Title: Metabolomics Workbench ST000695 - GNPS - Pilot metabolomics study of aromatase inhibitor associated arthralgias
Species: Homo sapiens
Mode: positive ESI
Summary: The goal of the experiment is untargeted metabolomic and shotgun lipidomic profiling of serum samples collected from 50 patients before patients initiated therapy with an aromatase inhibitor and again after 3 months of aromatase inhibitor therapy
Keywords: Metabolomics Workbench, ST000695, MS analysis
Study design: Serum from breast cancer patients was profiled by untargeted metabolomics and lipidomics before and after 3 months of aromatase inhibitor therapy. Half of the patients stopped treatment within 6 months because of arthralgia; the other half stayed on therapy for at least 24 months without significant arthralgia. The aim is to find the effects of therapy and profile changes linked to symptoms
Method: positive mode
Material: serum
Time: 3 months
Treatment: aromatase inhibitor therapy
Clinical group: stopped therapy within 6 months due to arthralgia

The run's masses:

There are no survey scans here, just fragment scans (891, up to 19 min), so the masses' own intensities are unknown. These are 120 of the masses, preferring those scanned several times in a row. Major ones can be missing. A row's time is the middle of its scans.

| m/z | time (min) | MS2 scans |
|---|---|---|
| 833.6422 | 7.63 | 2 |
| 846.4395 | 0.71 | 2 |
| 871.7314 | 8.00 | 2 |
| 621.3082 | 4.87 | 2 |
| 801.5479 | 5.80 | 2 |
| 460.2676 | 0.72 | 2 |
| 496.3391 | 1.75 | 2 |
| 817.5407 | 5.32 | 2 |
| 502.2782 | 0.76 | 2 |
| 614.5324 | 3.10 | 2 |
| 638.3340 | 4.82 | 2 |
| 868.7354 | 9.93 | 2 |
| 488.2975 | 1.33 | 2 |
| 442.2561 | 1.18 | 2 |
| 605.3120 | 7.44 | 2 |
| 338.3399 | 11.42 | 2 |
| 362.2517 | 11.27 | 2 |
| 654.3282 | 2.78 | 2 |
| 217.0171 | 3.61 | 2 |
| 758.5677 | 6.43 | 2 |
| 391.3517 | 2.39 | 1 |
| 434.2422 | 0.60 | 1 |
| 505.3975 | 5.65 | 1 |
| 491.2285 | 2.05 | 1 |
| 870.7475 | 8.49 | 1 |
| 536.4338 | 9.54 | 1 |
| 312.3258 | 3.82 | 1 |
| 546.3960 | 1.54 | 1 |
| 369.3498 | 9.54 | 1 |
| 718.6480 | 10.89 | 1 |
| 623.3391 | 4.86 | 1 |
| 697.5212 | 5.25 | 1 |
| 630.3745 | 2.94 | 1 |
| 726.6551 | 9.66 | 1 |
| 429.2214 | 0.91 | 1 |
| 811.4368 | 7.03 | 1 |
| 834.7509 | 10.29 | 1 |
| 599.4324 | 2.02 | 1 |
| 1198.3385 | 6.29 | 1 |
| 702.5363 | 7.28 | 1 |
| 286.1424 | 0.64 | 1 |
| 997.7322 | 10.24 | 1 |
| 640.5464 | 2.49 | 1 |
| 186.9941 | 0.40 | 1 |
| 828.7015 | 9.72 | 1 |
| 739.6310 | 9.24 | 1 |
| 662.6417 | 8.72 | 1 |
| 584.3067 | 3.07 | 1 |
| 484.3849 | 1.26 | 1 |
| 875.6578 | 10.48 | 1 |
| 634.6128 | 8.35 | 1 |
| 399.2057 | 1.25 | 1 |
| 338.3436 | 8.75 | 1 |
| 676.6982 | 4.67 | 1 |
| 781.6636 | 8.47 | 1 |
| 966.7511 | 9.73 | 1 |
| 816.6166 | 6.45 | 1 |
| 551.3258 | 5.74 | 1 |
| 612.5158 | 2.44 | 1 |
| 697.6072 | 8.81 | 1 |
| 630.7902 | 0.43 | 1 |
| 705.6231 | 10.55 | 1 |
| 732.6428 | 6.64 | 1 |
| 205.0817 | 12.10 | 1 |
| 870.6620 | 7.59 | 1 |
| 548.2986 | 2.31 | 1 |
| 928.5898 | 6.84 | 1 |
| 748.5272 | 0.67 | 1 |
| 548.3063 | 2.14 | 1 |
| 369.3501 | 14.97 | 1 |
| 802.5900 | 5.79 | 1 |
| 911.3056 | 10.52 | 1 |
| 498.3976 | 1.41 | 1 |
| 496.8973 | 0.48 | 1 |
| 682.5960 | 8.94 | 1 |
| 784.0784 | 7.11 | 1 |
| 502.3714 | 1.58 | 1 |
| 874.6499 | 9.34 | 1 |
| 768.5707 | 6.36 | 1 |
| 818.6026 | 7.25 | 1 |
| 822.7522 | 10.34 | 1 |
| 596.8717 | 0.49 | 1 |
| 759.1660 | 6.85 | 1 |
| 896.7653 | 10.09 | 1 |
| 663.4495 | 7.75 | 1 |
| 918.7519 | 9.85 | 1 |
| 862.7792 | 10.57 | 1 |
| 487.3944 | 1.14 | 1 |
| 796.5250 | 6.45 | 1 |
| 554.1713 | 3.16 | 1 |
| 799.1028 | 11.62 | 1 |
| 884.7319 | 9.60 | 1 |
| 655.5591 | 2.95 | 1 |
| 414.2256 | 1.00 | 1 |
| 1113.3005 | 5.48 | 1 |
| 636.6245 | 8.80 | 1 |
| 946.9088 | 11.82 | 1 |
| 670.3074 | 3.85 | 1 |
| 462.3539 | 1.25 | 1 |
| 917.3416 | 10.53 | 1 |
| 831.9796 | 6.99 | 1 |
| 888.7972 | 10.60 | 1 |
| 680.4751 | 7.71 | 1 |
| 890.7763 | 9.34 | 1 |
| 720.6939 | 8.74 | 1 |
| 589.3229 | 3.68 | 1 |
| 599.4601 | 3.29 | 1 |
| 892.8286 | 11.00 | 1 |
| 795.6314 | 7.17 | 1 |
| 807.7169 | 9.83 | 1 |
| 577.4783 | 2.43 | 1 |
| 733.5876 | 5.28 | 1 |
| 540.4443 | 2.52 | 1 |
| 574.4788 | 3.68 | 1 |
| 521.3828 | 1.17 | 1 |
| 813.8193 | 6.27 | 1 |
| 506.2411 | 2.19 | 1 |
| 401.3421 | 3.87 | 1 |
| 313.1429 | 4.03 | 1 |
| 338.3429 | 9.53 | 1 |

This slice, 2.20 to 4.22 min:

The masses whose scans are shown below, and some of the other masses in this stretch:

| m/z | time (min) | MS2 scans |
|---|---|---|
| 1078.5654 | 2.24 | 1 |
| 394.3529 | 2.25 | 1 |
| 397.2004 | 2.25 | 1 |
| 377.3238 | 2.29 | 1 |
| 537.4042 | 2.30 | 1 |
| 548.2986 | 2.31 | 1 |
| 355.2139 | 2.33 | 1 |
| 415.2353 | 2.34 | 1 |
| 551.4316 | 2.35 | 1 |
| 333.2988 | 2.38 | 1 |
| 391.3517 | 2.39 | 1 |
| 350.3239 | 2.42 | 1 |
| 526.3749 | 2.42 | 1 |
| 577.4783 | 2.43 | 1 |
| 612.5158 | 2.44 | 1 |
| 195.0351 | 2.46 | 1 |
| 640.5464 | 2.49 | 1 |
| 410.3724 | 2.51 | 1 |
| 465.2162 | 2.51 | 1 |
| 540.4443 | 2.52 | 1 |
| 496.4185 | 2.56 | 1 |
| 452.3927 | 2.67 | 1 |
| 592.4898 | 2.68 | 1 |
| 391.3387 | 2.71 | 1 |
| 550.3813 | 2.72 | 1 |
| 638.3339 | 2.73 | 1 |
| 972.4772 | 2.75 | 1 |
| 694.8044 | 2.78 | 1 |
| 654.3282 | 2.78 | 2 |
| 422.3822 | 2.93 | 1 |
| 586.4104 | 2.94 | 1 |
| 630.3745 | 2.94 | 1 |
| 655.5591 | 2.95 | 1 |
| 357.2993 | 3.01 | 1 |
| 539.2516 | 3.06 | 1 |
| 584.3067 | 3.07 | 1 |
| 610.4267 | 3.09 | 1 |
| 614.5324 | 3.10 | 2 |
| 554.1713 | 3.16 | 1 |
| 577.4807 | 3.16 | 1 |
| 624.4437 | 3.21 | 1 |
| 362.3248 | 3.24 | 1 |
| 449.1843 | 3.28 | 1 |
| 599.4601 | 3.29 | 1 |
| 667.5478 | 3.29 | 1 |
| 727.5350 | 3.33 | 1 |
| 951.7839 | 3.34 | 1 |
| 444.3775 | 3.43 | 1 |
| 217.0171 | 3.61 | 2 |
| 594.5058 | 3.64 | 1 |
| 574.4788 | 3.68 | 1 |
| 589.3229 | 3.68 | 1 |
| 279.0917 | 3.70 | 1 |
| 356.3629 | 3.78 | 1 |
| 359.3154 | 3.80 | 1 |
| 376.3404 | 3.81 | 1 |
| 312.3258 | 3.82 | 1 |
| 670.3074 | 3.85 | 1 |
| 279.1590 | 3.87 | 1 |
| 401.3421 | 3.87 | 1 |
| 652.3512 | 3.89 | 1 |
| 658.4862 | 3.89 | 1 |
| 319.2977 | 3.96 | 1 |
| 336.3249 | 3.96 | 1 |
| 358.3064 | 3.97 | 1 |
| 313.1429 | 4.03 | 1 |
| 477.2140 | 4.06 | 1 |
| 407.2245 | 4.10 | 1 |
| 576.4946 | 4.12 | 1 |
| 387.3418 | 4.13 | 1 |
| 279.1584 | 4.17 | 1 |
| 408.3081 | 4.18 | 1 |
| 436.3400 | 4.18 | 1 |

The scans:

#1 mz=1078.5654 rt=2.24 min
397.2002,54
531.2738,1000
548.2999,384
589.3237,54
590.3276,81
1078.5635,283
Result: Tentative composition C66H80NO12+. Another ion of the same compound would help confirm this. Much of the strong signal is not assigned to this ion.

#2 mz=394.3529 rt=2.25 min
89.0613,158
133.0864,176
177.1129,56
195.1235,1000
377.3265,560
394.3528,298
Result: C21H48NO5+; most likely C21H44O5 as [M+NH4]+. No structure assigned. Likely class: Organooxygen compounds.
Possible structures for C21H44O5 [M+NH4]+ (probability): 2-[2-[2-(2-tridecoxyethoxy)ethoxy]ethoxy]ethanol, CCCCCCCCCCCCCOCCOCCOCCOCCO, p=0.26; 2-[2-[2-[2-(11-methyldodecoxy)ethoxy]ethoxy]ethoxy]ethanol, CC(C)CCCCCCCCCCOCCOCCOCCOCCO, p=0.03; something else, p=0.71
Annotated peaks: m/z 195.1235 C8H19O5+; m/z 377.3265 C21H45O5+ (loss of NH3); m/z 394.3528 precursor

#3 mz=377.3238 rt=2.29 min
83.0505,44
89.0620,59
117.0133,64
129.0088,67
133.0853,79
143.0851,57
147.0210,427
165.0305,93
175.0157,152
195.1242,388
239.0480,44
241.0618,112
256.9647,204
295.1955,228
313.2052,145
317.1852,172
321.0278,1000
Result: Elutes with scan 2, and the two masses fit one molecule, C21H44O5, as [M+NH4]+ there and [M+H]+ here. The ion is then C21H45O5+.

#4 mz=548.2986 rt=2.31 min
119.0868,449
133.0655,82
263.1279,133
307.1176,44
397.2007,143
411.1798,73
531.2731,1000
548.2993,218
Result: C33H42NO6+; most likely C33H38O6 as [M+NH4]+. No structure assigned.
Annotated peaks: m/z 119.0868 C9H11+; m/z 133.0655 C9H9O+; m/z 263.1279 C15H19O4+; m/z 307.1176 C16H19O6+; m/z 397.2007 C24H29O5+; m/z 411.1798 C24H27O6+; m/z 531.2731 C33H39O6+ (loss of NH3); m/z 548.2993 precursor

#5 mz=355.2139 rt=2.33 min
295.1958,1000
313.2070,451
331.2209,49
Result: Mass differences fit C2H2O to 313.2070, C2H4O2 to 295.1958. Formula candidates: C17H31N4O2S+, score 0.26. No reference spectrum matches.

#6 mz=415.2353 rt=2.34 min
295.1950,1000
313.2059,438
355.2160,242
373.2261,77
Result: Mass differences fit C2H4O2 to 355.2160. Formula candidates: C27H31N2O2+, score 0.48; C18H41O6P2+, score 0.26. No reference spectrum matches.

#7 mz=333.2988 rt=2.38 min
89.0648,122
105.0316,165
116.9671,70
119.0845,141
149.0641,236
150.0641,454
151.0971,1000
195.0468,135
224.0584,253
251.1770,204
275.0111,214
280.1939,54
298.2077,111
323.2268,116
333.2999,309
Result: Ion formula C19H41O4+; adduct and structure open. This scan alone may not settle the call.

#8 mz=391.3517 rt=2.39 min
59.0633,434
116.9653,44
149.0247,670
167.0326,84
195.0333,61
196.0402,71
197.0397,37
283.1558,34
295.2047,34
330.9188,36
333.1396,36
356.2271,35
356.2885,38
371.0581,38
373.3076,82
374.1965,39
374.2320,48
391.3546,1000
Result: Tentative composition C21H47N2O4+. Another ion of the same compound would help confirm this.

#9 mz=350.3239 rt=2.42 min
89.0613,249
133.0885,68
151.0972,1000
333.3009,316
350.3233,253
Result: Tentatively 2-[2-(2-tridecoxyethoxy)ethoxy]ethanol, CCCCCCCCCCCCCOCCOCCOCCO or a related isomer (C19H40O4, [M+NH4]+). Likely class: Organooxygen compounds.
Annotated peaks: m/z 151.0972 C6H15O4+; m/z 333.3009 C19H41O4+ (loss of NH3); m/z 350.3233 precursor

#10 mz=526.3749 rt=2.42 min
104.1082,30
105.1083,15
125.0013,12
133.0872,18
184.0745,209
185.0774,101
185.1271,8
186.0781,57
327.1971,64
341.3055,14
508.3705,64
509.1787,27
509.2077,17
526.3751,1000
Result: Tentative composition C26H55NO7P+. What was isolated is the M+2 isotope of that ion.

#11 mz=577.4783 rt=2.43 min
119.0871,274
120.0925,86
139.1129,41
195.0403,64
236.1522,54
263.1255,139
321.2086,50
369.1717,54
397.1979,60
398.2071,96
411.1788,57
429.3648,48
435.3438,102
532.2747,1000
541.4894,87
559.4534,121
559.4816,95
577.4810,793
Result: Tentative composition C36H65O5+. This scan alone may not settle the call.

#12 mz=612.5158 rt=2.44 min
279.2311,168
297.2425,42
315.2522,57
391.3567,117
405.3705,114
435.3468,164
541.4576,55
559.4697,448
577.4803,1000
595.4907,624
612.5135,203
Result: C36H70NO6+; most likely C36H66O6 as [M+NH4]+. No structure assigned.
Annotated peaks: m/z 279.2311 C18H31O2+; m/z 297.2425 C18H33O3+; m/z 315.2522 C18H35O4+; m/z 391.3567 C26H47O2+; m/z 405.3705 C27H49O2+; m/z 559.4697 C36H63O4+ (loss of 2 H2O + NH3); m/z 577.4803 C36H65O5+ (loss of H2O + NH3); m/z 595.4907 C36H67O6+ (loss of NH3)

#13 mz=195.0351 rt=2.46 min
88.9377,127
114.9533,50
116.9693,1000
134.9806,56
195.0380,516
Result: Reads as inorganic or metal-containing ion.

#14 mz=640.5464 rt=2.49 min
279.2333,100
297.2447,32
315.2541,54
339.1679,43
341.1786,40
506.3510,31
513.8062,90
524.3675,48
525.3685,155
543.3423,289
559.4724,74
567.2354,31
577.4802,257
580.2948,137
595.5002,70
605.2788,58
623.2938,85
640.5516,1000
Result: Tentative composition C38H74NO6+. This scan alone may not settle the call.

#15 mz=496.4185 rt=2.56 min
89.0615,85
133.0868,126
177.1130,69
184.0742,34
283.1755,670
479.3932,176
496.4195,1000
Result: C26H58NO7+; most likely C26H54O7 as [M+NH4]+. No structure assigned.
Annotated peaks: m/z 283.1755 C12H27O7+; m/z 479.3932 C26H55O7+ (loss of NH3); m/z 496.4195 precursor

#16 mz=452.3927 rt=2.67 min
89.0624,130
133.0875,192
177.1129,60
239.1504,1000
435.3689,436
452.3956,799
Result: C24H54NO6+; most likely C24H50O6 as [M+NH4]+. No structure assigned. Likely class: Organooxygen compounds.
Possible structures for C24H50O6 [M+NH4]+ (probability): CCCCCCCCCCCCCCOCCOCCOCCOCCOCCO, p=0.43; CCCCCCCCCCCCC(C)OCCOCCOCCOCCOCCO (in silico), p=0.05; something else, p=0.52
Annotated peaks: m/z 239.1504 C10H23O6+; m/z 435.3689 C24H51O6+ (loss of NH3); m/z 452.3956 precursor

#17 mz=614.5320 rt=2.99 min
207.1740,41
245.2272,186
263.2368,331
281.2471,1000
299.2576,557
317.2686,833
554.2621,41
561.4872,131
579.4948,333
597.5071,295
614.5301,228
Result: Ion formula C36H72NO6+; adduct and structure open.
Annotated peaks: m/z 207.1740 C14H23O+; m/z 245.2272 C18H29+; m/z 263.2368 C18H31O+; m/z 281.2471 C18H33O2+; m/z 299.2576 C18H35O3+; m/z 317.2686 C18H37O4+; m/z 561.4872 C36H65O4+ (loss of 2 H2O + NH3); m/z 597.5071 C36H69O6+ (loss of NH3); m/z 614.5301 precursor

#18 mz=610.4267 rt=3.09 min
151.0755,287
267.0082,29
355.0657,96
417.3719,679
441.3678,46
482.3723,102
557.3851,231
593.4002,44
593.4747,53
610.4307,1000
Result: C34H60NO8+; most likely C34H56O8 as [M+NH4]+. No structure assigned.
Possible structures for C34H56O8 [M+NH4]+ (probability): Cc1c(OC2OC(C(=O)O)C(O)C(O)C2O)cc2c(c1C)OC(C)(CCCC(C)CCCC(C)CCCC(C)C)CC2 (in silico), p=0.19; something else, p=0.81
Annotated peaks: m/z 151.0755 C9H11O2+; m/z 417.3719 C28H49O2+; m/z 482.3723 C24H52NO8+; m/z 557.3851 C34H53O6+ (loss of 2 H2O + NH3); m/z 610.4307 precursor

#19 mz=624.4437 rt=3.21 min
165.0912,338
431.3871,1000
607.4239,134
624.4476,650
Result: C35H62NO8+; most likely C35H58O8 as [M+NH4]+. No structure assigned.
Possible structures for C35H58O8 [M+NH4]+ (probability): Cc1c(C)c2c(c(C)c1OC1OC(C(=O)O)C(O)C(O)C1O)CCC(C)(CCCC(C)CCCC(C)CCCC(C)C)O2 (in silico), p=0.23; something else, p=0.77
Annotated peaks: m/z 165.0912 C10H13O2+; m/z 431.3871 C29H51O2+; m/z 607.4239 C35H59O8+ (loss of NH3); m/z 624.4476 precursor

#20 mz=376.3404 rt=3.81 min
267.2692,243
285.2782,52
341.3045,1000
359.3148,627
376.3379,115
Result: C21H46NO4+; most likely C21H42O4 as [M+NH4]+. No structure assigned.
Annotated peaks: m/z 267.2692 C18H35O+; m/z 285.2782 C18H37O2+ (loss of C3H9NO2); m/z 341.3045 C21H41O3+ (loss of H2O + NH3); m/z 359.3148 C21H43O4+ (loss of NH3)

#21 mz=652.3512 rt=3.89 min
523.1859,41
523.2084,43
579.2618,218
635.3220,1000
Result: Tentative composition C34H56NO7P2+.

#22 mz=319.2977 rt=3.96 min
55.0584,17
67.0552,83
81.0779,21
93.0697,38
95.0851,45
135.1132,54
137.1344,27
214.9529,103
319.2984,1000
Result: Tentative composition C22H39O+. This scan alone may not settle the call.

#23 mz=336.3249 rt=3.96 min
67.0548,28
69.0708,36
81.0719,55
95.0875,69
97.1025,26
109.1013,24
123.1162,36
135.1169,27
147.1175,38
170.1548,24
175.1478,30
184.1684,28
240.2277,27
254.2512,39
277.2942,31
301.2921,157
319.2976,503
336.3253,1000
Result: Ion formula C22H42NO+; adduct and structure open. This scan alone may not settle the call.

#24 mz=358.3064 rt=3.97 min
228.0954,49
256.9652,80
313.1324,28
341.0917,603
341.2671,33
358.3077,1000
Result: Ion formula C22H41NNaO+; adduct and structure open. Another ion of the same compound would help confirm this.

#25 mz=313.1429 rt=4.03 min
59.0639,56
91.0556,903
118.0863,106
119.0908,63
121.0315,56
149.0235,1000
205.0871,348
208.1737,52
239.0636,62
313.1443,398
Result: [M+H]+ of C19H20O4; probably Benzyl butyl phthalate, CCCCOC(=O)c1ccccc1C(=O)OCc1ccccc1 or a near isomer. This scan alone may not settle the call.
Annotated peaks: m/z 149.0235 C8H5O3+; m/z 205.0871 C12H13O3+; m/z 313.1443 precursor

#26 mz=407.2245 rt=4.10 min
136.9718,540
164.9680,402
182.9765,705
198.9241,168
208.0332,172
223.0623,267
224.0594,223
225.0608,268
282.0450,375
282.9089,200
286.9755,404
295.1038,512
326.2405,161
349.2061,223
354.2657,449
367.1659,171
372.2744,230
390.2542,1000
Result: Tentative composition C20H39O4S2+. This scan alone may not settle the call.

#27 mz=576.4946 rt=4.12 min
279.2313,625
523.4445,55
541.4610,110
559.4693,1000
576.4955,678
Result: C36H66NO4+; most likely C36H62O4 as [M+NH4]+. No structure assigned. Likely class: Fatty Acyls.
Annotated peaks: m/z 279.2313 C18H31O2+; m/z 541.4610 C36H61O3+ (loss of H2O + NH3); m/z 559.4693 C36H63O4+ (loss of NH3); m/z 576.4955 precursor

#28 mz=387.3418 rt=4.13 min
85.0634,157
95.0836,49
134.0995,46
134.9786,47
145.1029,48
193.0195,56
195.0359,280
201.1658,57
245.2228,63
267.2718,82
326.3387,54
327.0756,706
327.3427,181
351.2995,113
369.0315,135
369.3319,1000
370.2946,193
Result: Tentative composition C23H47O4+. This scan alone may not settle the call.

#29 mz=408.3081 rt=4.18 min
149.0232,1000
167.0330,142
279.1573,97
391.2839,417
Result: C24H42NO4+; most likely C24H38O4 as [M+NH4]+. No structure assigned. Likely class: Benzene and substituted derivatives.
Annotated peaks: m/z 149.0232 C8H5O3+; m/z 167.0330 C8H7O4+; m/z 391.2839 C24H39O4+ (loss of NH3)

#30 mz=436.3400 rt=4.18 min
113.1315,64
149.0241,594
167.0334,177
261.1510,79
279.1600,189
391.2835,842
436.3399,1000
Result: C26H46NO4+; most likely C26H42O4 as [M+NH4]+. No structure assigned. Likely class: Benzene and substituted derivatives.
Annotated peaks: m/z 149.0241 C8H5O3+; m/z 167.0334 C8H7O4+; m/z 279.1600 C16H23O4+; m/z 391.2835 C24H39O4+ (loss of C2H7N); m/z 436.3399 precursor

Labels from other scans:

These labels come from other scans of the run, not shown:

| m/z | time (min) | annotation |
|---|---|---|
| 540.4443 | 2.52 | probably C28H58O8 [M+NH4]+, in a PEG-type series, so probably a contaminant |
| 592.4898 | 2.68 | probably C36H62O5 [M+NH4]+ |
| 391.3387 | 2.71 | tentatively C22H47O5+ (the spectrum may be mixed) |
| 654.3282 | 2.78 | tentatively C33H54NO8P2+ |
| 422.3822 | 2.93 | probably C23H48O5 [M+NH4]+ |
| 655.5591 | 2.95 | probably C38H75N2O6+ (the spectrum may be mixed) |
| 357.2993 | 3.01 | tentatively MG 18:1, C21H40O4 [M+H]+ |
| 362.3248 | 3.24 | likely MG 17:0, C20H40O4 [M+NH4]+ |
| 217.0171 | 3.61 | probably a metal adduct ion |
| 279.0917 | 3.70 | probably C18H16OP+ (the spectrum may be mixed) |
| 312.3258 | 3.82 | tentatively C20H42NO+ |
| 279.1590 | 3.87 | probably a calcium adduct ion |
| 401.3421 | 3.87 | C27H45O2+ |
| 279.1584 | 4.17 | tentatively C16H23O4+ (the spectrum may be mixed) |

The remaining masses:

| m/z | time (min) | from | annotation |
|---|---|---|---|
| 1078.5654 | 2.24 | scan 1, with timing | probably [2M+NH4]+ of the molecule that gives 548.2986 (C33H38O6) |
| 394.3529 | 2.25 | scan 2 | probably C21H44O5 [M+NH4]+, in a PEG-type series, so probably a contaminant |
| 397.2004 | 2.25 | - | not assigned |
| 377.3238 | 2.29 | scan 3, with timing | probably [M+H]+ of the molecule that gives 394.3529 (C21H44O5), in a PEG-type series, so probably a contaminant |
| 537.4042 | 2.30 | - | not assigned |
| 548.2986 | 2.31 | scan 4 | probably C33H38O6 [M+NH4]+ |
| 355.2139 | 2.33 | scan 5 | not assigned |
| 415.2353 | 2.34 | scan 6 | not assigned |
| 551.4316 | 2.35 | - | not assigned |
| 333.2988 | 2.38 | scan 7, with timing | probably [M+H]+ of the molecule that gives 350.3239 (tentatively 2-[2-(2-tridecoxyethoxy)ethoxy]ethanol or an isomer), usually a lab contaminant |
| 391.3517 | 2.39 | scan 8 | tentatively C21H47N2O4+ |
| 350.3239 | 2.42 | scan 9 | tentatively 2-[2-(2-tridecoxyethoxy)ethoxy]ethanol or an isomer, C19H40O4 [M+NH4]+, usually a lab contaminant |
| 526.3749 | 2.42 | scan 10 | perhaps an isotope peak of C26H55NO7P+ |
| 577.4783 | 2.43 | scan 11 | tentatively C36H65O5+ |
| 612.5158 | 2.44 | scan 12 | probably C36H66O6 [M+NH4]+ |
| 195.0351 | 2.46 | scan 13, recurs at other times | probably an inorganic or metal-containing ion (perhaps background, or a peak's tail) |
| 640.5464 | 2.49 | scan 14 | tentatively C38H74NO6+ |
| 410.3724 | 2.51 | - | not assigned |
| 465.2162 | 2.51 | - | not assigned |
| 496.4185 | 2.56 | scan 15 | probably C26H54O7 [M+NH4]+, in a PEG-type series, so probably a contaminant |
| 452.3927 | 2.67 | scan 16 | probably C24H50O6 [M+NH4]+, in a PEG-type series, so probably a contaminant |
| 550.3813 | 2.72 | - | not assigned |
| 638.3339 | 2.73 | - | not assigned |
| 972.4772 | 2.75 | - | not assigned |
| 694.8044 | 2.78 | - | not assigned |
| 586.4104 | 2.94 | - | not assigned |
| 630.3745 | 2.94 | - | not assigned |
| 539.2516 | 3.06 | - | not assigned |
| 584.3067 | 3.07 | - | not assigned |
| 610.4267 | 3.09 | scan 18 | probably C34H56O8 [M+NH4]+ |
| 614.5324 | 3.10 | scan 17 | C36H72NO6+ |
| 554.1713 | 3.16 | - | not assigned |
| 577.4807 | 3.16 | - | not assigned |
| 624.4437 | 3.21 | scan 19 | probably C35H58O8 [M+NH4]+ |
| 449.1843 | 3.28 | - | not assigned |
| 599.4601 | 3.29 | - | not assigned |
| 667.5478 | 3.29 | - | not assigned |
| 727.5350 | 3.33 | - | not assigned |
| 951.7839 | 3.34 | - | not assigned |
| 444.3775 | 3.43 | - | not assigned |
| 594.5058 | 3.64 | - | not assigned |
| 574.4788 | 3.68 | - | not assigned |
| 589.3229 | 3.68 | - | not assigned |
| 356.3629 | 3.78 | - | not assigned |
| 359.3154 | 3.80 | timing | probably [M+H]+ of the molecule that gives 376.3404 (C21H42O4) |
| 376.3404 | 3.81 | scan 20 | probably C21H42O4 [M+NH4]+ |
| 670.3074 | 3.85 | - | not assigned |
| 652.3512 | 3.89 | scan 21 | tentatively C34H56NO7P2+ |
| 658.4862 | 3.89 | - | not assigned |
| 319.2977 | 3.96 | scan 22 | tentatively C22H39O+ |
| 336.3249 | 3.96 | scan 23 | probably C22H42NO+ |
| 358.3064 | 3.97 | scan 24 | probably C22H41NNaO+ |
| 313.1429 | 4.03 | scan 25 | likely Benzyl butyl phthalate or an isomer, C19H20O4 [M+H]+, usually a lab contaminant |
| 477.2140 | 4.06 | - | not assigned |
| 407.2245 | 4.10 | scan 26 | tentatively C20H39O4S2+ |
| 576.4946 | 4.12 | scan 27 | probably C36H62O4 [M+NH4]+ |
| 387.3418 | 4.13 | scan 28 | tentatively C23H47O4+ |
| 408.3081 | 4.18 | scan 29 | probably C24H38O4 [M+NH4]+ |
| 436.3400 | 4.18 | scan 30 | probably C26H42O4 [M+NH4]+ |

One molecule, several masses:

- At 2.25 min, 2 masses probably come from one molecule, C21H44O5, in a PEG-type series, so probably a contaminant: 394.3529 [M+NH4]+ and 377.3238 [M+H]+.
- At 2.31 min, 2 masses probably come from one molecule, C33H38O6: 548.2986 [M+NH4]+ and 1078.5654 [2M+NH4]+.
- At 2.42 min, 2 masses probably come from one molecule, tentatively 2-[2-(2-tridecoxyethoxy)ethoxy]ethanol or an isomer (C19H40O4), usually a lab contaminant: 350.3239 [M+NH4]+ and 333.2988 [M+H]+.
- At 3.81 min, 2 masses probably come from one molecule, C21H42O4: 376.3404 [M+NH4]+ and 359.3154 [M+H]+.